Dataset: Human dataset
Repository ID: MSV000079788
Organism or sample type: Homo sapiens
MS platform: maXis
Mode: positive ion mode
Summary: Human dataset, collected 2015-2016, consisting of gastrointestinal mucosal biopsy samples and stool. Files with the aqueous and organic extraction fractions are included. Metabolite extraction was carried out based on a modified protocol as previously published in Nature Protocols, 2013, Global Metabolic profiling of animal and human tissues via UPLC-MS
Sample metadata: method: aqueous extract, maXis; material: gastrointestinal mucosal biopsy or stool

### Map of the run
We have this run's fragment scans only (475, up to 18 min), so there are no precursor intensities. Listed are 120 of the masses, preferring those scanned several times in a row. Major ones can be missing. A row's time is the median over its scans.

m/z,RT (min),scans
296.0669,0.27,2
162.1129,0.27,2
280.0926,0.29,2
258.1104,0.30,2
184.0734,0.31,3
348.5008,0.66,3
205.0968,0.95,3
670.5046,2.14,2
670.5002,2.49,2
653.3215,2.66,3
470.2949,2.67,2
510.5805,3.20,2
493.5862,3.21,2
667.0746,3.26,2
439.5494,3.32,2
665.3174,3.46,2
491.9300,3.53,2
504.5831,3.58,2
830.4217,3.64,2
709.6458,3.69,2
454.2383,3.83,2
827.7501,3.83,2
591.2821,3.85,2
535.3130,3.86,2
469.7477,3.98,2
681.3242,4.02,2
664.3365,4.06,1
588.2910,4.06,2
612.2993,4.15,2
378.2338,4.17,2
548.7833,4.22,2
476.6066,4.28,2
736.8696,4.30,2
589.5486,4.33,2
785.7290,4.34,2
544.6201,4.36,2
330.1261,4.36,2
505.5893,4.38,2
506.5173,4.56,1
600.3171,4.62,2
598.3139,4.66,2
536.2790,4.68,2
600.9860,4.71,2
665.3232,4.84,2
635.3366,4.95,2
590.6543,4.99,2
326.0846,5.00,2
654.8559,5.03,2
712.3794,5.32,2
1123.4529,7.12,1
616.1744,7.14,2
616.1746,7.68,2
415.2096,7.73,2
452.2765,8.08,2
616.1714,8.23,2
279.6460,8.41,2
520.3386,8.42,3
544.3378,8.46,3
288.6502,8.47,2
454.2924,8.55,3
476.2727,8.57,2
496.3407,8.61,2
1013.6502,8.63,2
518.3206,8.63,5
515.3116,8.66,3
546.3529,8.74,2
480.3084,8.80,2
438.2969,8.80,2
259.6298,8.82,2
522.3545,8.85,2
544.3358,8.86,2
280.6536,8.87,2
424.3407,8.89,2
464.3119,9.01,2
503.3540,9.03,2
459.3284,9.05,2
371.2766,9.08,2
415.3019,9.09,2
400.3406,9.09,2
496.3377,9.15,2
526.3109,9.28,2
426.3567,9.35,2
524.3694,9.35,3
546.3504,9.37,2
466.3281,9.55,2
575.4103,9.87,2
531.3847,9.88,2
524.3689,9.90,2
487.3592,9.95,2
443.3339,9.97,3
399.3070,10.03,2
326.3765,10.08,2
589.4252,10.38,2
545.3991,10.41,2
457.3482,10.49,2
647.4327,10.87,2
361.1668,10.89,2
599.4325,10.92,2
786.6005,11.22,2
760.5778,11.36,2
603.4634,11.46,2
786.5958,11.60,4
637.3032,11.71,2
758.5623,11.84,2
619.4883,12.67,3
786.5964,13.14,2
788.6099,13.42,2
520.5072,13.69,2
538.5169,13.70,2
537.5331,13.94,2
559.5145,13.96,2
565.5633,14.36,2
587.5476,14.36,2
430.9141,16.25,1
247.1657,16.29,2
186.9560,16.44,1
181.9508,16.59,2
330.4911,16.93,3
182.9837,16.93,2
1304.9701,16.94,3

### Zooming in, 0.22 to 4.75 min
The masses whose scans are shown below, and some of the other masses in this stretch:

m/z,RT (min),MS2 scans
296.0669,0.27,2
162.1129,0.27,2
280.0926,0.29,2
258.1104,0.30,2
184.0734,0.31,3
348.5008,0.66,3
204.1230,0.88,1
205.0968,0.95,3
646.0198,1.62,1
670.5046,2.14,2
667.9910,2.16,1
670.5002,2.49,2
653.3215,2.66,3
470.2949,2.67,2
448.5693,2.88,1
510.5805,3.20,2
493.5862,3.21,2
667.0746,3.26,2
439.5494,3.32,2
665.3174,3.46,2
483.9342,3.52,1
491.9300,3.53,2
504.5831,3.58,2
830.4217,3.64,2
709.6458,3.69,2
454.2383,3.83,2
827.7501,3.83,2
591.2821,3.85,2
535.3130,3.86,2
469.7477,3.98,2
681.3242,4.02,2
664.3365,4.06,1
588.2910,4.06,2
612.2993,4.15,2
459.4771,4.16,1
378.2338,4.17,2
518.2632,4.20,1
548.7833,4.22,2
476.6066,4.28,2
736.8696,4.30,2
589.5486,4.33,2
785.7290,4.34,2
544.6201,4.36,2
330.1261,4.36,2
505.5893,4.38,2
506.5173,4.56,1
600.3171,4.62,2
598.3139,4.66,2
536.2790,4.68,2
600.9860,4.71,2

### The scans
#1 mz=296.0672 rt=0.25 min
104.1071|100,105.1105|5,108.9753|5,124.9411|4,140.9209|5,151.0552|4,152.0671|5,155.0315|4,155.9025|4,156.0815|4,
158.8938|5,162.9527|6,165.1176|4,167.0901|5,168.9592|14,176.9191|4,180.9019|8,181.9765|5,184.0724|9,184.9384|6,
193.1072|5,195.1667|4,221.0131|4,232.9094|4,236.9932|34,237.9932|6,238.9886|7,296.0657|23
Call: Neutral losses: C3H9N to 236.9932. Formula: undetermined. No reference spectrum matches.

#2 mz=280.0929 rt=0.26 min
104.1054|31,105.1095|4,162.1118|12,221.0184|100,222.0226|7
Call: [M+Na]+ of C8H20NO6P; best candidate, uncertain: Glycero-3-phosphocholine, C[N+](C)(C)CCOP(=O)([O-])OCC(O)CO. Estimated probability 0.54. Class: Glycerophospholipids. This scan alone may not settle the call.
Assigned peaks: 221.0184 C5H11NaO6P+ loss of C3H9N; 162.1118 C7H16NO3+ loss of CH4NaO3P; 104.1054 C5H14NO+ loss of C3H6NaO5P
Chance of each structure for C8H20NO6P [M+Na]+: Glycero-3-phosphocholine, C[N+](C)(C)CCOP(=O)([O-])OCC(O)CO 0.54; beta-glycerylphosphocholine, C[N+](C)(C)CCOP(=O)([O-])OC(CO)CO 0.10; not listed 0.36

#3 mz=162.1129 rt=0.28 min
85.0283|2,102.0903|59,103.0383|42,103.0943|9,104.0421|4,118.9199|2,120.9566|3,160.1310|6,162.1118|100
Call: Ion C7H16NO3+, likely [M]+ of C7H16NO3; structure open. This scan alone may not settle the call. Estimated probability 0.74.
Assigned peaks: 162.1118 C7H16NO3+ (precursor); 103.0383 C4H7O3+ loss of C3H9N; 102.0903 C5H12NO+ loss of C2H4O2; 85.0283 C4H5O2+
Chance of each structure for C7H16NO3 [M]+: CC(=O)OC(O)C[N+](C)(C)C (in silico) 0.12; Carnitine, C[N+](C)(C)CC(O)CC(=O)O 0.10; (2-hydroxy-3-methoxy-3-oxopropyl)-trimethylazanium, COC(=O)C(O)C[N+](C)(C)C 0.06; not listed 0.72

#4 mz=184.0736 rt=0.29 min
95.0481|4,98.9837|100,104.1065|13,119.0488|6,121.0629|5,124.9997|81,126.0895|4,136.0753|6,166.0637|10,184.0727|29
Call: [M]+ of C5H15NO4P, probably Phosphocholine, C[N+](C)(C)CCOP(=O)([O-])O. Estimated probability 0.90.
Assigned peaks: 184.0727 C5H15NO4P+ (precursor); 166.0637 C5H13NO3P+ loss of H2O; 124.9997 C2H6O4P+ loss of C3H9N; 104.1065 C5H14NO+ choline; 98.9837 H4O4P+ loss of C5H11N
Chance of each structure for C5H14NO4P [M]+: Phosphocholine, C[N+](C)(C)CCOP(=O)([O-])O 0.90; not listed 0.10

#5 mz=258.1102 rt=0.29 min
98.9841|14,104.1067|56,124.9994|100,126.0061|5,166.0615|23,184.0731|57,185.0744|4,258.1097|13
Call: Comes out with scan 2, and together they fit one molecule, C8H20NO6P, as [M+Na]+ there and [M+H]+ here. C8H20NO6P, [M+H]+: Glycero-3-phosphocholine or an isomer (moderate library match). O(CC[N+](C)(C)C)P(=O)([O-])OCC(O)CO. Class: Glycerophospholipids.
Assigned peaks: 258.1097 C8H21NO6P+ (precursor); 184.0731 C5H15NO4P+ loss of C3H6O2; 166.0615 C5H13NO3P+ loss of C3H8O3; 124.9994 C2H6O4P+ loss of C6H15NO2; 104.1067 C5H14NO+ loss of C3H7O5P; 98.9841 H4O4P+ loss of C8H17NO2

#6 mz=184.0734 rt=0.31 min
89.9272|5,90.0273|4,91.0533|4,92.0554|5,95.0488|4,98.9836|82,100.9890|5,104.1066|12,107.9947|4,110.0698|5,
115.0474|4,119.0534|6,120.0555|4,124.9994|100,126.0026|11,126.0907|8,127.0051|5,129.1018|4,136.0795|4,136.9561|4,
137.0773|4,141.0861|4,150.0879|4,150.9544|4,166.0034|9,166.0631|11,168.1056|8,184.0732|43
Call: The ion is C5H15NO4P+. This scan alone may not settle the call. Estimated probability 0.95.
Assigned peaks: 184.0732 C5H15NO4P+ (precursor); 166.0631 C5H13NO3P+ loss of H2O; 124.9994 C2H6O4P+ loss of C3H9N; 104.1066 C5H14NO+ loss of HPO3; 98.9836 H4O4P+ loss of C5H11N

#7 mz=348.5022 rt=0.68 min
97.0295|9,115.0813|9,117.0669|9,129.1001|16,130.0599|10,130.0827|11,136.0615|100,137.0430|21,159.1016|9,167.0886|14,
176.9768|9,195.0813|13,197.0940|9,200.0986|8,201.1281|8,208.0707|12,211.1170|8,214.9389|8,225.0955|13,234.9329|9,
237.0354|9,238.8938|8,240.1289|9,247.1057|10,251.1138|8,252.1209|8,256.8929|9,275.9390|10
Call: By mass alone: 97.0295 C5H5O2+. Formula: undetermined. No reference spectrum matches.

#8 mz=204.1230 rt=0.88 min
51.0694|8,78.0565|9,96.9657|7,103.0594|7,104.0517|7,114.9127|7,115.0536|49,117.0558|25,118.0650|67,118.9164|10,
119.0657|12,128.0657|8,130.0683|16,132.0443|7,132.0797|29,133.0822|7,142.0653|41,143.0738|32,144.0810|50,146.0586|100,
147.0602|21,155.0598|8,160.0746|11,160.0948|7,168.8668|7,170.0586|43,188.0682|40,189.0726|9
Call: Tentative composition C9H18NO4+. This spectrum alone may not be enough to confirm it.

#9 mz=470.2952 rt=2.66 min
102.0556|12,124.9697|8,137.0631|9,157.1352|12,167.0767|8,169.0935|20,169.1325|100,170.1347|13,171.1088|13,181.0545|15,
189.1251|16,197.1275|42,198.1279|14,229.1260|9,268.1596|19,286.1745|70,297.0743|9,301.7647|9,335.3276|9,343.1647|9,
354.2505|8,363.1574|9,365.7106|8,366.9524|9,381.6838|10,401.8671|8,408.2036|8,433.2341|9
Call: Tentative composition C22H40N5O6+. Estimated probability 0.52.
Assigned peaks: 354.2505 C17H32N5O3+ loss of C5H8O3; 286.1745 C13H24N3O4+ loss of C9H16N2O2; 268.1596 C8H22N5O5+; 198.1279 C14H16N+; 197.1275 C10H17N2O2+; 169.1325 C9H17N2O+; 102.0556 C4H8NO2+

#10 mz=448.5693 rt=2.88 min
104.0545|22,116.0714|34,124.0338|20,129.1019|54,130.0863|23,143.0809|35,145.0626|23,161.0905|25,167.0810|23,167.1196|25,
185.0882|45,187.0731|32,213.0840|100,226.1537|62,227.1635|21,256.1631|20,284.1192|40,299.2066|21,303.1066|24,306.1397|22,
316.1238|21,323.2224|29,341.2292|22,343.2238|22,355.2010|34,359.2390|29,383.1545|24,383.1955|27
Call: By mass alone: 161.0905 C6H13N2O3+, 116.0714 C5H10NO2+. Formula: undetermined. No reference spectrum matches.

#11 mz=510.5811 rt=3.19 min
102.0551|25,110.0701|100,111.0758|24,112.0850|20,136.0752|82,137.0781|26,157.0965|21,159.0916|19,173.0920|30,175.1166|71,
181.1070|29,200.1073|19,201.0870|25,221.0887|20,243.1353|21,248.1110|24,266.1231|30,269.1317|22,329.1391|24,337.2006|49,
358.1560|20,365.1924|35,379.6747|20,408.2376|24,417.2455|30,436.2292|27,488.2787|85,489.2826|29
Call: By mass alone: 102.0551 C4H8NO2+. Formula: undetermined. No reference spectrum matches.

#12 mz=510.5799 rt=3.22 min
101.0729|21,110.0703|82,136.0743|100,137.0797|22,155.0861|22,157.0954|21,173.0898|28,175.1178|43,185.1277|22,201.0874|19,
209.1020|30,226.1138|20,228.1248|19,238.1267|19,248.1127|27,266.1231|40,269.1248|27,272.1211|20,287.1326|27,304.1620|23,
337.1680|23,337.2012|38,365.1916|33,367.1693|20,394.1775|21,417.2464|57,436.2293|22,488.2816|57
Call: By mass alone: 155.0861 C12H11+. Formula: undetermined. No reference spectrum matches.

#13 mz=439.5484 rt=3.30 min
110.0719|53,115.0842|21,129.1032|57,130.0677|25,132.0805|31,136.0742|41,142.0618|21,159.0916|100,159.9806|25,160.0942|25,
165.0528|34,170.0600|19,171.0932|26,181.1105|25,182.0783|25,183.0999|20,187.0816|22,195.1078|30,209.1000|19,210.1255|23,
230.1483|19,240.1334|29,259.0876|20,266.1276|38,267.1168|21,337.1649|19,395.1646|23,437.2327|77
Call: By mass alone: 132.0805 C9H10N+, 129.1032 C6H13N2O+. Formula: undetermined. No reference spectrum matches.

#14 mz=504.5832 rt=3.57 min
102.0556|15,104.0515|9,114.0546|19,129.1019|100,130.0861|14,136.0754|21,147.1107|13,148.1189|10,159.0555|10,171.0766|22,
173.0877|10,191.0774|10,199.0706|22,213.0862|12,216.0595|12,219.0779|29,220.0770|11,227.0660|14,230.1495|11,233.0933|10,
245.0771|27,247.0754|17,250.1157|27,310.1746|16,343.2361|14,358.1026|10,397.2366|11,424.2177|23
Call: By mass alone: 114.0546 C5H8NO2+, 102.0556 C4H8NO2+. Formula: undetermined. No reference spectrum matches.

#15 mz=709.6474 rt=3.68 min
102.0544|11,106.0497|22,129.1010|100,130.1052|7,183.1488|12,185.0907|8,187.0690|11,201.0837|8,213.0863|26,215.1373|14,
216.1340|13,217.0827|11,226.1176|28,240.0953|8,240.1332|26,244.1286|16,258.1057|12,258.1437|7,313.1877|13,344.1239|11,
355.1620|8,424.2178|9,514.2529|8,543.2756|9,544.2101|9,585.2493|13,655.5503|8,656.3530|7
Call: By mass alone: 106.0497 C3H8NO3+, 102.0544 C4H8NO2+. Formula: undetermined. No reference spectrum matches.

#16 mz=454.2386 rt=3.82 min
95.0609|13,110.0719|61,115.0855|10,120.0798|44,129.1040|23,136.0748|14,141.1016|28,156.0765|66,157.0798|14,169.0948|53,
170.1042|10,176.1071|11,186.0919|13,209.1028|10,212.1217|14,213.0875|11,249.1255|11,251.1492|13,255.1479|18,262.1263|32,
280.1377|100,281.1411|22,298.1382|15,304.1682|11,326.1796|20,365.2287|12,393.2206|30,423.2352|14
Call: By mass alone: 115.0855 C5H11N2O+, 95.0609 C5H7N2+. Formula: undetermined. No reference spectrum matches.

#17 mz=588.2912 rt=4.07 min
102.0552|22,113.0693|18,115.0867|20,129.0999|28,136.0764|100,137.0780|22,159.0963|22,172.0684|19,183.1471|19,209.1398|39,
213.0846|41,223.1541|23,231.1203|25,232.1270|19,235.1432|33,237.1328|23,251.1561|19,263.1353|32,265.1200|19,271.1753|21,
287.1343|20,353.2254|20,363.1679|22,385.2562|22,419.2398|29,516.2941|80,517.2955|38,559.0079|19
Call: By mass alone: 136.0764 C8H10NO+, 115.0867 C5H11N2O+, 102.0552 C4H8NO2+. Formula: undetermined. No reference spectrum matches.

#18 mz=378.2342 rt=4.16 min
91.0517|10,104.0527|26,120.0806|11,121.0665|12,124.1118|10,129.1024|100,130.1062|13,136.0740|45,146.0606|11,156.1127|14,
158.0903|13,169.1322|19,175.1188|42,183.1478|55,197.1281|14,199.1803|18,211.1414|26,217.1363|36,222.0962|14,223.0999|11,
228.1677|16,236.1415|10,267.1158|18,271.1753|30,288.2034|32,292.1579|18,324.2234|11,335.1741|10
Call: By mass alone: 124.1118 C8H14N+, 120.0806 C8H10N+. Formula: undetermined. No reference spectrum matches.

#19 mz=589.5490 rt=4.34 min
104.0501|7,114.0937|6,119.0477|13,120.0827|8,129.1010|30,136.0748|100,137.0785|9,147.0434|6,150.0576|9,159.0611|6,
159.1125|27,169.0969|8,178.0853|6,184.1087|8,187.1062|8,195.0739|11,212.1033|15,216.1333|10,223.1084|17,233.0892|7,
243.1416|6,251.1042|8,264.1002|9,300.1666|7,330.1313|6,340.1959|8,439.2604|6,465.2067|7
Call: By mass alone: 104.0501 C7H6N+. Ranked ion formulas (unconfirmed): C34H73N2O5+ 0.13. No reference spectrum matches.

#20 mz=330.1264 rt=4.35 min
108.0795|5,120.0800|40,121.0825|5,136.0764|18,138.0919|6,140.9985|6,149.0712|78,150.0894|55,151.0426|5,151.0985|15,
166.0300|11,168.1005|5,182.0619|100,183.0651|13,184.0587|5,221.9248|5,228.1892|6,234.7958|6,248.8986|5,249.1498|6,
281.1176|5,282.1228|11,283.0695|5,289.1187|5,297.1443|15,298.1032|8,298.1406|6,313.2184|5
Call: [M+H]+ of C17H19N3O2S; best candidate, uncertain: Ufiprazole, COc1ccc2nc(SCc3ncc(C)c(OC)c3C)[nH]c2c1. Estimated probability 0.66. Class: Benzimidazoles.
Assigned peaks: 282.1228 C16H16N3O2+ loss of CH4S; 182.0619 C9H12NOS+ loss of C8H8N2O; 168.1005 C9H14NO2+ loss of C8H6N2S; 149.0712 C8H9N2O+ loss of C9H11NOS; 138.0919 C8H12NO+ loss of C9H8N2OS; 136.0764 C8H10NO+ loss of C9H10N2OS; 120.0800 C8H10N+; 108.0795 C7H10N+
Chance of each structure for C17H19N3O2S [M+H]+: Ufiprazole, COc1ccc2nc(SCc3ncc(C)c(OC)c3C)[nH]c2c1 0.66; not listed 0.34

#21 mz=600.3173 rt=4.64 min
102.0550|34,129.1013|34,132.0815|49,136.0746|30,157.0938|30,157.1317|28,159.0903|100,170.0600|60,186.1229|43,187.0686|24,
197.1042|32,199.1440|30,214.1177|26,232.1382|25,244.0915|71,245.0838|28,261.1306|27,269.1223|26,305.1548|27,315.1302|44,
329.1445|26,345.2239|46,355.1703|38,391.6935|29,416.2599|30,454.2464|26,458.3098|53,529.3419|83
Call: By mass alone: 132.0815 C9H10N+, 102.0550 C4H8NO2+. Formula: undetermined. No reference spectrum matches.

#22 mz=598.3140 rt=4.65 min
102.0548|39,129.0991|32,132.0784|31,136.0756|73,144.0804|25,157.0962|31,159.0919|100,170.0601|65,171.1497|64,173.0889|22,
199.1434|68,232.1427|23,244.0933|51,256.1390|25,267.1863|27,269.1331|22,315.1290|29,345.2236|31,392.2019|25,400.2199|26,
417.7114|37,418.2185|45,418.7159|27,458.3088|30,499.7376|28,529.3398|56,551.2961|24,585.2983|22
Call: By mass alone: 171.1497 C9H19N2O+, 144.0804 C10H10N+, 102.0548 C4H8NO2+. Formula: undetermined. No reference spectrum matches.

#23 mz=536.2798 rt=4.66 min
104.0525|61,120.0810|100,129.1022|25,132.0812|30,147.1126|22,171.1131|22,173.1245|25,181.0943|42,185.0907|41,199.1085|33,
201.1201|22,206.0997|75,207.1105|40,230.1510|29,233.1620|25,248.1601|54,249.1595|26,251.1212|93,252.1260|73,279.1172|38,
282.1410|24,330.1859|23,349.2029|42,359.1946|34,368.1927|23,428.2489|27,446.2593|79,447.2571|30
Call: By mass alone: 132.0812 C9H10N+, 120.0810 C8H10N+. Formula: undetermined. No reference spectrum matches.

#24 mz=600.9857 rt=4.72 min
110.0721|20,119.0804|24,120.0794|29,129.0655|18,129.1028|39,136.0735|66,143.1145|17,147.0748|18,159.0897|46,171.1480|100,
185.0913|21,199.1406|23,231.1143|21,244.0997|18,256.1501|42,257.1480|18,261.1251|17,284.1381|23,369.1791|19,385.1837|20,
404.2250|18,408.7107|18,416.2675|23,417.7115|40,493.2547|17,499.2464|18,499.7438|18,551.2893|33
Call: By mass alone: 147.0748 C5H11N2O3+, 129.1028 C6H13N2O+, 119.0804 C4H11N2O2+. Formula: undetermined. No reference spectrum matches.

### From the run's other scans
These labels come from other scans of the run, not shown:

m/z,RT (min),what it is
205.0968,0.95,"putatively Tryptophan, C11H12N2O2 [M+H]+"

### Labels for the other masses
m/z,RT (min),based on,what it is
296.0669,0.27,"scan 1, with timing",probably [M+K]+ of the molecule that gives 258.1104 (tentatively Glycero-3-phosphocholine or an isomer)
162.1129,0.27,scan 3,probably C7H16NO3 [M]+
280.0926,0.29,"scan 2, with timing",probably [M+Na]+ of the molecule that gives 258.1104 (tentatively Glycero-3-phosphocholine or an isomer)
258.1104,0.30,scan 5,"tentatively Glycero-3-phosphocholine or an isomer, C8H20NO6P [M+H]+"
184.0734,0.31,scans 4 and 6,"likely Phosphocholine, C5H15NO4P [M]+"
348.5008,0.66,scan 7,unlabelled
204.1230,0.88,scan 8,tentatively C9H18NO4+
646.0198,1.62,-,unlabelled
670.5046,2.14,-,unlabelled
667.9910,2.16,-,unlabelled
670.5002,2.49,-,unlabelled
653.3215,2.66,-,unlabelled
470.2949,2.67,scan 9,tentatively C22H40N5O6+
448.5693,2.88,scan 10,unlabelled
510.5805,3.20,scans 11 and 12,unlabelled
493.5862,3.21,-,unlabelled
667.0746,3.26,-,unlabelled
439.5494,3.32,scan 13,unlabelled
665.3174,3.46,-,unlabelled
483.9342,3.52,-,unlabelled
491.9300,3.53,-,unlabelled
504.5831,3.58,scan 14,unlabelled
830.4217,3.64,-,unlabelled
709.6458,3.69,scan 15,unlabelled
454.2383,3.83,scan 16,unlabelled
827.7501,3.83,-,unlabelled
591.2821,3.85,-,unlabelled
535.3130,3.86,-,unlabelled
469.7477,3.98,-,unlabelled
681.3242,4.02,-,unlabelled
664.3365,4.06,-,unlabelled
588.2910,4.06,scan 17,unlabelled
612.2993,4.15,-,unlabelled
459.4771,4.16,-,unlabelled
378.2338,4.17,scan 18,unlabelled
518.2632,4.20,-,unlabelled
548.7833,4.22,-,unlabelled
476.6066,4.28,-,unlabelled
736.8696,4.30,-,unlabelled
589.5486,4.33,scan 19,unlabelled
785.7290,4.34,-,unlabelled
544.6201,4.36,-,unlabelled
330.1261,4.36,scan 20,"tentatively Ufiprazole, C17H19N3O2S [M+H]+"
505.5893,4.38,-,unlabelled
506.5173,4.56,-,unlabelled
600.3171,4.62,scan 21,unlabelled
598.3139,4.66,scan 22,unlabelled
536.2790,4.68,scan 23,unlabelled
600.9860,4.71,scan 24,unlabelled

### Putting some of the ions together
- At 0.30 min, 3 masses probably come from one molecule, tentatively Glycero-3-phosphocholine or an isomer (C8H20NO6P): 258.1104 [M+H]+, 280.0926 [M+Na]+ and 296.0669 [M+K]+.